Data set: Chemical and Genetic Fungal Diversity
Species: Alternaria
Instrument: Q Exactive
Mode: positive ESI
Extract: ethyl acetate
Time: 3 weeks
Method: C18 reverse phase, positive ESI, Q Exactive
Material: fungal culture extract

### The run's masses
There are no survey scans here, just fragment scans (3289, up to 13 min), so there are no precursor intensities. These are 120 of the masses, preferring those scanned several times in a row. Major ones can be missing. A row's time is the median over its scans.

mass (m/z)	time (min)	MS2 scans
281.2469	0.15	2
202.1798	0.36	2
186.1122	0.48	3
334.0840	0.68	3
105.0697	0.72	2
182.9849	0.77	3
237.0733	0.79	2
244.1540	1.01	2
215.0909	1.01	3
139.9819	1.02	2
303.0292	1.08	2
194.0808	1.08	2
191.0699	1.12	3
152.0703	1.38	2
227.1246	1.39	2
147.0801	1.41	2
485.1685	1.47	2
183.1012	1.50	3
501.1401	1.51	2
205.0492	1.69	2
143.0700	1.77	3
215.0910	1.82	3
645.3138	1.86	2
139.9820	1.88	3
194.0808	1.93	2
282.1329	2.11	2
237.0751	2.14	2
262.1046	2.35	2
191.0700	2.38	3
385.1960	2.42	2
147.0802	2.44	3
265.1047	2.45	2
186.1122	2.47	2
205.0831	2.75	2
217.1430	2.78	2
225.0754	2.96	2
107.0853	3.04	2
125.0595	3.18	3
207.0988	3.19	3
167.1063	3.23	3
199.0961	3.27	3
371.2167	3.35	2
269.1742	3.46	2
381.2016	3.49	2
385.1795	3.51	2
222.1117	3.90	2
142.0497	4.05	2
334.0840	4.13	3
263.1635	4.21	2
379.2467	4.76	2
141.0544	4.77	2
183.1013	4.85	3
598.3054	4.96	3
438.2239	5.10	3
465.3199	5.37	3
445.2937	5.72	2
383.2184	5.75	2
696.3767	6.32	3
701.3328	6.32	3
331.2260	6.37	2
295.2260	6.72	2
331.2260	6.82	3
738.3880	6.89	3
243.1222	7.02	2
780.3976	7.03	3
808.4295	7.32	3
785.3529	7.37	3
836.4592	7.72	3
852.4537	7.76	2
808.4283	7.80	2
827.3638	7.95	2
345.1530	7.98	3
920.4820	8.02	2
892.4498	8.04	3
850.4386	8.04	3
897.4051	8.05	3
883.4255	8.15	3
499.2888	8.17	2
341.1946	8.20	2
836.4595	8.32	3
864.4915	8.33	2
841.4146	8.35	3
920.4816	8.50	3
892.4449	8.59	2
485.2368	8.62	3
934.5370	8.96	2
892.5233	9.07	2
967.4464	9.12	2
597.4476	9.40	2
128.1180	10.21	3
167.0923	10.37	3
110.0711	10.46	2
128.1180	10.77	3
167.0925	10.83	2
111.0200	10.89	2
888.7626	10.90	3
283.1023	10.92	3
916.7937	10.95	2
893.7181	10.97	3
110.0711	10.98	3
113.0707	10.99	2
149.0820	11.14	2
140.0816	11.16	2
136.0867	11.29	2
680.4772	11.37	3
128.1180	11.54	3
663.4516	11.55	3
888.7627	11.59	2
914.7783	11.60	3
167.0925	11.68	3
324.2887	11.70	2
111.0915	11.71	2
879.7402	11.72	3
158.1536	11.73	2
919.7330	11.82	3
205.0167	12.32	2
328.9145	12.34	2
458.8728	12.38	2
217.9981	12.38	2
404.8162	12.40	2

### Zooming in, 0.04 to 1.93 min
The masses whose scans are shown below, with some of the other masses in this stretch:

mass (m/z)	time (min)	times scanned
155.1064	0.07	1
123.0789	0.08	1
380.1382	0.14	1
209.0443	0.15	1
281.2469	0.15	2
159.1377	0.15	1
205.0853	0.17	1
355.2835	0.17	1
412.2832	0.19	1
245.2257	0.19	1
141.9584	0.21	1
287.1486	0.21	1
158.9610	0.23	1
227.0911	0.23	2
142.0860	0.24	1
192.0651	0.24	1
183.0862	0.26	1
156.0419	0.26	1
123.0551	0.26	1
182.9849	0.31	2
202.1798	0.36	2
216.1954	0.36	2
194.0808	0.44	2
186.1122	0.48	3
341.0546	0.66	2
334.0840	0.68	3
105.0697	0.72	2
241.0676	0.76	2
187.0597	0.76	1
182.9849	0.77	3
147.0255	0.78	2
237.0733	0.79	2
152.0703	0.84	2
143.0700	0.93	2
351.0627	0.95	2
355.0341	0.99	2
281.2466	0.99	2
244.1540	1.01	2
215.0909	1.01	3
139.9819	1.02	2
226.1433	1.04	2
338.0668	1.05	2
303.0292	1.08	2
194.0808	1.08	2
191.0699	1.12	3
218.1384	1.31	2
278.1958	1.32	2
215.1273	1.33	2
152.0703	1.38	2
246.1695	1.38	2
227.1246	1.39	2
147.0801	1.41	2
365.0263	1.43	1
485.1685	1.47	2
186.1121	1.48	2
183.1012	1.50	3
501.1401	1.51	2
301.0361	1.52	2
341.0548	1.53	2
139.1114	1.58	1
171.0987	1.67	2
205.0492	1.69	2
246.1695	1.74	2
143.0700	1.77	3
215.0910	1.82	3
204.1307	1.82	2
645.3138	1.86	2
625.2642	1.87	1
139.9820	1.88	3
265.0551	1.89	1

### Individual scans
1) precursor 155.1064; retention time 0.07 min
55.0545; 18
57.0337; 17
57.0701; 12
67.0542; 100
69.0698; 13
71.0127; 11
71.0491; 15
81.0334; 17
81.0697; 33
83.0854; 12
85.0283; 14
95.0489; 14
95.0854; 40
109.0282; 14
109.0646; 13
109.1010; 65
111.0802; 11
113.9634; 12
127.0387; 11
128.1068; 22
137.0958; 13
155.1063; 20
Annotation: Likely formula C9H14O2 ([M+H]+, ion C9H15O2+).
Annotated peaks: 155.1063 = C9H15O2+ (precursor) | 137.0958 = C9H13O+ (loss of H2O) | 111.0802 = C7H11O+ (loss of C2H4O) | 109.1010 = C8H13+ (loss of CH2O2) | 109.0646 = C7H9O+ (loss of C2H6O) | 95.0854 = C7H11+ (loss of C2H4O2) | 95.0489 = C6H7O+ (loss of C3H8O) | 85.0283 = C4H5O2+ (loss of C5H10) | 83.0854 = C6H11+ (loss of C3H4O2) | 81.0697 = C6H9+ (loss of C3H6O2) | 81.0334 = C5H5O+ (loss of C4H10O) | 71.0491 = C4H7O+ (loss of C5H8O) | 71.0127 = C3H3O2+ (loss of C6H12) | 69.0698 = C5H9+ (loss of C4H6O2) | 67.0542 = C5H7+ (loss of C4H8O2) | 57.0701 = C4H9+ (loss of C5H6O2) | 57.0337 = C3H5O+ (loss of C6H10O) | 55.0545 = C4H7+

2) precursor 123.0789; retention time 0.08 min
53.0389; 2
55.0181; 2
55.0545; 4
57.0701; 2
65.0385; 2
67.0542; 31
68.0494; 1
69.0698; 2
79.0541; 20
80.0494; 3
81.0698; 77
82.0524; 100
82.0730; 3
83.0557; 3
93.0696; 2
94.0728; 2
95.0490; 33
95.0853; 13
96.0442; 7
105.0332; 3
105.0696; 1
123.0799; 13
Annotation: The ion is C8H11O+.
Annotated peaks: 123.0799 = C8H11O+ (precursor) | 95.0853 = C7H11+ (loss of CO) | 95.0490 = C6H7O+ (loss of C2H4) | 81.0698 = C6H9+ (loss of C2H2O) | 79.0541 = C6H7+ (loss of C2H4O) | 67.0542 = C5H7+ (loss of C3H4O) | 55.0545 = C4H7+ (loss of C4H4O)

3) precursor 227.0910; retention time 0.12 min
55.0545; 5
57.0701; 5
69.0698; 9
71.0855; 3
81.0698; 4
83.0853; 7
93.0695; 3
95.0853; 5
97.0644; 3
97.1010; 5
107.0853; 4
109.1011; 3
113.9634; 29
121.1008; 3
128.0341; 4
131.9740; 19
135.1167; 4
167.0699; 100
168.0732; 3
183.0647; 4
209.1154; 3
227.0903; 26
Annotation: Likely formula C11H14O5 ([M+H]+, ion C11H15O5+).
Annotated peaks: 227.0903 = C11H15O5+ (precursor) | 183.0647 = C9H11O4+ (loss of C2H4O) | 167.0699 = C9H11O3+ (loss of C2H4O2) | 97.1010 = C7H13+ | 95.0853 = C7H11+ | 83.0853 = C6H11+ | 81.0698 = C6H9+ | 69.0698 = C5H9+ | 57.0701 = C4H9+ | 55.0545 = C4H7+

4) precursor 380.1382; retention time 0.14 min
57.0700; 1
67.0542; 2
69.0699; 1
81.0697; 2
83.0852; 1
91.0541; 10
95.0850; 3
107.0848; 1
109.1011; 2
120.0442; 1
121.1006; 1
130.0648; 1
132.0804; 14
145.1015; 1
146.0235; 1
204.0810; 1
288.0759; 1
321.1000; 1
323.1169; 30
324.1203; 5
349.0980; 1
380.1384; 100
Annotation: Likely Benzomalvin B, CN1C(=O)c2ccccc2-n2c(nc3ccccc3c2=O)C1=Cc1ccccc1 (C24H17N3O2, [M+H]+). Class: Pyrimidodiazepines.
Possible structures for C24H17N3O2 [M+H]+ (probability): Benzomalvin B, CN1C(=O)c2ccccc2-n2c(nc3ccccc3c2=O)C1=Cc1ccccc1: 0.81 | not listed: 0.19
Annotated peaks: 380.1384 = C24H18N3O2+ (precursor) | 323.1169 = C22H15N2O+ (loss of C2H3NO) | 204.0810 = C15H10N+ | 132.0804 = C9H10N+ | 91.0541 = C7H7+ benzyl/tropylium | 81.0697 = C6H9+ | 67.0542 = C5H7+

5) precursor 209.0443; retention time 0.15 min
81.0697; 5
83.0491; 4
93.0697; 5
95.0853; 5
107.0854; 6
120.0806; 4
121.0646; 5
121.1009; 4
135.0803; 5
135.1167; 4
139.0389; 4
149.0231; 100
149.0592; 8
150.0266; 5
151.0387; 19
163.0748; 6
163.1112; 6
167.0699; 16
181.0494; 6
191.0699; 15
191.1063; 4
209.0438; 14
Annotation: Tentative composition C10H9O5+.
Possible structures for C10H8O5 [M+H]+ (probability): methyl 2-(1,3-benzodioxol-5-yl)-2-oxoacetate, COC(=O)C(=O)c1ccc2c(c1)OCO2: 0.20 | not listed: 0.80
Annotated peaks: 209.0438 = C10H9O5+ (precursor) | 181.0494 = C9H9O4+ (loss of CO) | 151.0387 = C8H7O3+ (loss of C2H2O2) | 149.0231 = C8H5O3+ (loss of C2H4O2) | 139.0389 = C7H7O3+ (loss of C3H2O2) | 121.0646 = C8H9O+ (loss of C2O4) | 93.0697 = C7H9+

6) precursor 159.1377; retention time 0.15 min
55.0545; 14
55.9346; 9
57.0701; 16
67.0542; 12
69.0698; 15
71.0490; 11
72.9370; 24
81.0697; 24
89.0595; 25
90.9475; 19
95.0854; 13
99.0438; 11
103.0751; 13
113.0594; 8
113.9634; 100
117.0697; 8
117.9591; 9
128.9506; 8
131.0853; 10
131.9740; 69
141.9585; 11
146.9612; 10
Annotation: Likely formula C9H18O2 ([M+H]+, ion C9H19O2+). Much of the strong signal is not assigned to this ion.

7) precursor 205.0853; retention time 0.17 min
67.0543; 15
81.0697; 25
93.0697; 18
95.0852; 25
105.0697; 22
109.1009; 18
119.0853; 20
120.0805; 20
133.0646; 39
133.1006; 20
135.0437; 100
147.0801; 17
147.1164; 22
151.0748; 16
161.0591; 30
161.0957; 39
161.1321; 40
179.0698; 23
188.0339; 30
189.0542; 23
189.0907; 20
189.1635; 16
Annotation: Precursor loses CO2 to 161.0957, C3H2O3 to 119.0853. By mass alone: 133.1006 C10H13+, 119.0853 C9H11+, 105.0697 C8H9+, 95.0852 C7H11+, 93.0697 C7H9+, 81.0697 C6H9+, 67.0543 C5H7+.

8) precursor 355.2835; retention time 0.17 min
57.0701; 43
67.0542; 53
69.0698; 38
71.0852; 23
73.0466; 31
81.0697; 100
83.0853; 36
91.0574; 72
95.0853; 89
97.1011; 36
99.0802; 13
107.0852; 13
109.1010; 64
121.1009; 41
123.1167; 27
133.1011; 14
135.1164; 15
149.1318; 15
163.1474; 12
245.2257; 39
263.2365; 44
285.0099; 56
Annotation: Likely formula C21H38O4 ([M+H]+, ion C21H39O4+). Class: Glycerolipids.
Annotated peaks: 263.2365 = C18H31O+ (loss of C3H8O3) | 245.2257 = C18H29+ | 163.1474 = C12H19+ | 149.1318 = C11H17+ | 135.1164 = C10H15+ | 133.1011 = C10H13+ | 123.1167 = C9H15+ | 121.1009 = C9H13+ | 109.1010 = C8H13+ | 107.0852 = C8H11+ | 99.0802 = C6H11O+ | 97.1011 = C7H13+ | 95.0853 = C7H11+ | 83.0853 = C6H11+ | 81.0697 = C6H9+ | 71.0852 = C5H11+ | 69.0698 = C5H9+ | 67.0542 = C5H7+ | 57.0701 = C4H9+

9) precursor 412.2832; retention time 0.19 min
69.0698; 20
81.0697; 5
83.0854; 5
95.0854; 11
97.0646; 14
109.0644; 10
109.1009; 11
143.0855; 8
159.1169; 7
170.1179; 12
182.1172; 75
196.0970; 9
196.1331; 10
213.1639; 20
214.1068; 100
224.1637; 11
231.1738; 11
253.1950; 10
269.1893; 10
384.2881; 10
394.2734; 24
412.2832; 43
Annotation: The ion is C26H38NO3+.
Annotated peaks: 412.2832 = C26H38NO3+ (precursor) | 394.2734 = C26H36NO2+ (loss of H2O) | 384.2881 = C25H38NO2+ (loss of CO) | 269.1893 = C19H25O+ | 253.1950 = C19H25+ | 231.1738 = C16H23O+ | 224.1637 = C13H22NO2+ | 213.1639 = C16H21+ | 196.1331 = C11H18NO2+ | 196.0970 = C10H14NO3+ | 182.1172 = C10H16NO2+ | 170.1179 = C9H16NO2+ | 159.1169 = C12H15+ | 143.0855 = C11H11+ | 109.1009 = C8H13+ | 109.0644 = C7H9O+ | 97.0646 = C6H9O+ | 95.0854 = C7H11+ | 83.0854 = C6H11+ | 81.0697 = C6H9+ | 69.0698 = C5H9+

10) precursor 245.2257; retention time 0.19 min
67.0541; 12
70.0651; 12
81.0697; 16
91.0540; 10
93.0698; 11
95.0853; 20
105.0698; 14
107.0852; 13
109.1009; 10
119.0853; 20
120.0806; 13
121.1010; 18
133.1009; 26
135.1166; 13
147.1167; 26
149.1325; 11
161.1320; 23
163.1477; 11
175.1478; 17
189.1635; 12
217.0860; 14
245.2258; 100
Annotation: Precursor loses C4H8 to 189.1635. By mass alone: 163.1477 C12H19+, 161.1320 C12H17+, 149.1325 C11H17+, 147.1167 C11H15+, 135.1166 C10H15+, 133.1009 C10H13+, 121.1010 C9H13+, 119.0853 C9H11+, 109.1009 C8H13+, 107.0852 C8H11+, 105.0698 C8H9+, 95.0853 C7H11+, 93.0698 C7H9+, 91.0540 C7H7+, 81.0697 C6H9+, 67.0541 C5H7+.

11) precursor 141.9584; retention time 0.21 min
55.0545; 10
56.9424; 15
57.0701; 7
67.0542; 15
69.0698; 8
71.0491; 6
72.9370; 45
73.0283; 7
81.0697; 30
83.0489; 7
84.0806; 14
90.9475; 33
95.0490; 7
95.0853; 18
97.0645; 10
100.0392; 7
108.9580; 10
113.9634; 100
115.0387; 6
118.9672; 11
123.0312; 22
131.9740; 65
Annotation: Likely inorganic or metal-containing ion.

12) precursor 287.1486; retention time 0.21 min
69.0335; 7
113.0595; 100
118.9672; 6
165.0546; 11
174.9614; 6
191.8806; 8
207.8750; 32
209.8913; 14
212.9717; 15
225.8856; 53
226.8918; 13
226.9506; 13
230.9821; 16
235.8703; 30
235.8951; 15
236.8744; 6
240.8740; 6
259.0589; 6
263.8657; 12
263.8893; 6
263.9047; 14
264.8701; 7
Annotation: Tentative composition C14H23O6+. Much of the strong signal is not assigned to this ion.

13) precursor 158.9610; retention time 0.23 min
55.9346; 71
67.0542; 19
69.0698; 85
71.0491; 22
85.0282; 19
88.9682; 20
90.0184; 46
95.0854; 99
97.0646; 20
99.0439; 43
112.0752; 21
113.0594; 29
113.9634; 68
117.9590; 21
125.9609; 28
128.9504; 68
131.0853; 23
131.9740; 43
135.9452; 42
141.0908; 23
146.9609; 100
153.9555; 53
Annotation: Probably not a sample metabolite as such: iron adduct ion, FeC3H5NO3+.

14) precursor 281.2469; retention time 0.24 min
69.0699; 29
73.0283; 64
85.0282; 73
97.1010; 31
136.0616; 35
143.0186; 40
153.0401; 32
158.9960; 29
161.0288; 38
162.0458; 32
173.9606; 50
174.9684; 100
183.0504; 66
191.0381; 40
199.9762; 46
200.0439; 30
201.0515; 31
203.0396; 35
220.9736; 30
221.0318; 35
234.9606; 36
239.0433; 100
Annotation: Tentative composition C18H33O2+. This scan alone may not settle the call. Much of the strong signal is not assigned to this ion.

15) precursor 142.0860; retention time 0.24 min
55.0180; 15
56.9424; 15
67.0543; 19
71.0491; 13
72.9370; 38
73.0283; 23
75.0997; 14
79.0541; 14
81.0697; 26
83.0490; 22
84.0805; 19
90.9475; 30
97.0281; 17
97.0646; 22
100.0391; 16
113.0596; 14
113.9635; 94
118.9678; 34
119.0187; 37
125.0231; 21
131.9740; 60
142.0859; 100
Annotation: Tentative composition C7H12NO2+.

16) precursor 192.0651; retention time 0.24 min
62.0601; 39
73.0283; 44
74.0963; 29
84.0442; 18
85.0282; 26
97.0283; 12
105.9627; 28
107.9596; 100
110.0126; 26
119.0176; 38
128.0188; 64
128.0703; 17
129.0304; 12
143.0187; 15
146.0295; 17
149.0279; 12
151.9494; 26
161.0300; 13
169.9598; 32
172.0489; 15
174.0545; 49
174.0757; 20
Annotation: Tentative composition C10H10NO3+.

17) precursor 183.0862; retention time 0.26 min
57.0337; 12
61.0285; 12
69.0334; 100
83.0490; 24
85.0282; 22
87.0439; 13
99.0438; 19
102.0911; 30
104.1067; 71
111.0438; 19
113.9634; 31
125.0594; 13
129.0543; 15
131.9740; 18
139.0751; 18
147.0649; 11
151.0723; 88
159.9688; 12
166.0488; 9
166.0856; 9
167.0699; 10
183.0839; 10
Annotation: [M+H]+ of C6H14O6; a weak lead is Mannitol, OCC(O)C(O)C(O)C(O)CO or something close to it.

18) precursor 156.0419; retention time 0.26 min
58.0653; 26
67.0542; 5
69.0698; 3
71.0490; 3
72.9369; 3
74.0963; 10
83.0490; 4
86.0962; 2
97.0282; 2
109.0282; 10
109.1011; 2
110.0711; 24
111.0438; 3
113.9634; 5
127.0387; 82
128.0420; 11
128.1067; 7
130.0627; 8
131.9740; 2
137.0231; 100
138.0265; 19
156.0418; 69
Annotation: Tentative composition C3H11NO4P+. The call may need more than this one scan.
Possible structures for C3H10NO4P [M+H]+ (probability): N-Methylethanolamine phosphate, CNCCOP(=O)(O)O: 0.26 | not listed: 0.74
Annotated peaks: 156.0418 = C3H11NO4P+ (precursor) | 58.0653 = C3H8N+ (loss of H3PO4)

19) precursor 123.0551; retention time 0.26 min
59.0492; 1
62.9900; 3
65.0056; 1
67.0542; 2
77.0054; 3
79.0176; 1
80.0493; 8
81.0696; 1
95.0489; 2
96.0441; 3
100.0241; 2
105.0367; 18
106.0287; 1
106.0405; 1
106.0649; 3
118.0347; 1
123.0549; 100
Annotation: Nicotinamide, NC(=O)c1cccnc1; C6H6N2O, [M+H]+. No standard was run.

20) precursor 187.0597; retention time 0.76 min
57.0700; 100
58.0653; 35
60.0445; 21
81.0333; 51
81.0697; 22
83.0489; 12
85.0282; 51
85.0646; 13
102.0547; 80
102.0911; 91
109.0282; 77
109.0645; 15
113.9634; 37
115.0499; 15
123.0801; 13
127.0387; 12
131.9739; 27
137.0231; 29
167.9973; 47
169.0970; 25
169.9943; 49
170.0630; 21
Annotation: Likely formula C8H10O5 ([M+H]+, ion C8H11O5+). Much of the strong signal is not assigned to this ion.

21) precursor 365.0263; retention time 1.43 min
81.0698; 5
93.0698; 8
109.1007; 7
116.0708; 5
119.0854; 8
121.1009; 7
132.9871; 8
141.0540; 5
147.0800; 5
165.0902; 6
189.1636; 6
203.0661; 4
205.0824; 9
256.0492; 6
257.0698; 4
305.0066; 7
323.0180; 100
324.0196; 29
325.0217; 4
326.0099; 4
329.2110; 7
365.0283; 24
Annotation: Tentative composition C14H14KO9+. This ion alone may not settle the call.

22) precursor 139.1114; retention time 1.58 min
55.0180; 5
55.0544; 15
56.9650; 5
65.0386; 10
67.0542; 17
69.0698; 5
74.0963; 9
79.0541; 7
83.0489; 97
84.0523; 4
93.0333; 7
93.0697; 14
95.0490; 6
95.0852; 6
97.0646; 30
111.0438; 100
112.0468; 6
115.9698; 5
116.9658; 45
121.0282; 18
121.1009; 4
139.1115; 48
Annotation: The ion is C9H15O+.
Annotated peaks: 139.1115 = C9H15O+ (precursor) | 97.0646 = C6H9O+ (loss of C3H6) | 95.0852 = C7H11+ (loss of C2H4O) | 95.0490 = C6H7O+ (loss of C3H8) | 93.0697 = C7H9+ (loss of C2H6O) | 83.0489 = C5H7O+ (loss of C4H8) | 79.0541 = C6H7+ (loss of C3H8O) | 69.0698 = C5H9+ (loss of C4H6O) | 67.0542 = C5H7+ (loss of C4H8O) | 65.0386 = C5H5+ (loss of C4H10O) | 55.0544 = C4H7+ (loss of C5H8O) | 55.0180 = C3H3O+ (loss of C6H12)

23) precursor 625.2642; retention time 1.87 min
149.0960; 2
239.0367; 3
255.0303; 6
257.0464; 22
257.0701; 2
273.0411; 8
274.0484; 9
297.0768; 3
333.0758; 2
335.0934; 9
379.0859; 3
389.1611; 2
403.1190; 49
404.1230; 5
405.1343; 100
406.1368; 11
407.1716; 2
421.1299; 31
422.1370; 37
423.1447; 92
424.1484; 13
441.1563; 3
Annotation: Candidate ion formulas, none certain: C35H37N4O7+ 0.09.

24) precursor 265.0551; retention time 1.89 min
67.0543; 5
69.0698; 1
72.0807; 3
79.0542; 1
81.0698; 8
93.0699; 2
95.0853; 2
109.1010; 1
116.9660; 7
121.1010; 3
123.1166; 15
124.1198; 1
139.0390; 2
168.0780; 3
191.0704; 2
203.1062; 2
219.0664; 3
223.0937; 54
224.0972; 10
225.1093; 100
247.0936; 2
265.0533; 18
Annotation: Unknown.

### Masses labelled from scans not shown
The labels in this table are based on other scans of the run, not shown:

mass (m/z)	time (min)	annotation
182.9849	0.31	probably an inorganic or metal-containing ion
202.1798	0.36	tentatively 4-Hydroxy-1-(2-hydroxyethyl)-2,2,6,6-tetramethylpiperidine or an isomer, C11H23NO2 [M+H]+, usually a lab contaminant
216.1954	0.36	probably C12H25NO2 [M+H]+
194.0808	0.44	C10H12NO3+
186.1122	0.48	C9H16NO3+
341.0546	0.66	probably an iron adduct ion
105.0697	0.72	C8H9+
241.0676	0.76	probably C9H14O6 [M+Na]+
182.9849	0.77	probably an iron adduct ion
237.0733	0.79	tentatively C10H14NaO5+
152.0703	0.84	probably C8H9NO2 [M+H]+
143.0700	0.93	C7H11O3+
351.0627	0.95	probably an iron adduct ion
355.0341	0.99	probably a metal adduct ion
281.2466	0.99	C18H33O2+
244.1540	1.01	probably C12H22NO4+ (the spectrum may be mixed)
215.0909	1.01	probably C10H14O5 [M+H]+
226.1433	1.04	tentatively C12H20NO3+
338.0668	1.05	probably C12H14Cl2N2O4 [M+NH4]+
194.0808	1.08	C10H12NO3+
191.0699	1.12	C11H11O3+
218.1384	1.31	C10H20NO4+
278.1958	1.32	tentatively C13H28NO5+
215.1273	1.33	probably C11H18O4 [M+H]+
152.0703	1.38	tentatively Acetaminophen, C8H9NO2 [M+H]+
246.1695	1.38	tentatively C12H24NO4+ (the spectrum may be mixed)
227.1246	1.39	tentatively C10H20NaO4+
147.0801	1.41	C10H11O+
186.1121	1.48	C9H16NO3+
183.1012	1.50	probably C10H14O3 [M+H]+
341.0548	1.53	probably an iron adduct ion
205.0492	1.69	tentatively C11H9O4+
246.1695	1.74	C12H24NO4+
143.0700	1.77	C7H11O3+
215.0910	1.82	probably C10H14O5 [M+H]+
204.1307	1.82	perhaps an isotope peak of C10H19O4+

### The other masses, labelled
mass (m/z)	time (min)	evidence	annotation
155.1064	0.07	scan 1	probably C9H14O2 [M+H]+
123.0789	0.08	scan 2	C8H11O+
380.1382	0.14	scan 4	likely Benzomalvin B, C24H17N3O2 [M+H]+
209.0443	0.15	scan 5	tentatively C10H9O5+
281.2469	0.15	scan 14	tentatively C18H33O2+ (the spectrum may be mixed)
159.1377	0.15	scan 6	probably C9H18O2 [M+H]+ (the spectrum may be mixed)
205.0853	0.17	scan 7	no label
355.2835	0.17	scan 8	probably C21H38O4 [M+H]+
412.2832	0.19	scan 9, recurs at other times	C26H38NO3+ (perhaps background, or a peak's tail)
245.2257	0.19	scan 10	no label
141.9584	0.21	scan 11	probably an inorganic or metal-containing ion
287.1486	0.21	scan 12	tentatively C14H23O6+ (the spectrum may be mixed)
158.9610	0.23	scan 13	probably an iron adduct ion
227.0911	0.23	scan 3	probably C11H14O5 [M+H]+
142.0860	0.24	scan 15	tentatively C7H12NO2+
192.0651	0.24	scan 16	tentatively C10H10NO3+
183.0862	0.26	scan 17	tentatively Mannitol or an isomer, C6H14O6 [M+H]+
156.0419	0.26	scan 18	tentatively C3H11NO4P+
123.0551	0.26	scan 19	likely Nicotinamide, C6H6N2O [M+H]+
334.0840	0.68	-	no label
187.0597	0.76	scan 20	probably C8H10O5 [M+H]+ (the spectrum may be mixed)
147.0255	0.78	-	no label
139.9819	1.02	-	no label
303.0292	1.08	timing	probably [M+H-H2O]+ of the molecule that gives 338.0668 (C12H14Cl2N2O4)
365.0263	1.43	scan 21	tentatively C14H14KO9+
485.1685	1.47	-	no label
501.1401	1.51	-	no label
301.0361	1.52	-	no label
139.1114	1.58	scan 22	C9H15O+
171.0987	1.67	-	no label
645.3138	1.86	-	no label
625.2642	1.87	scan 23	no label
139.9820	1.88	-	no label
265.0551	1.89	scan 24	no label

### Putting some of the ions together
- At 1.05 min, 2 masses probably come from one molecule, C12H14Cl2N2O4: 338.0668 [M+NH4]+ and 303.0292 [M+H-H2O]+.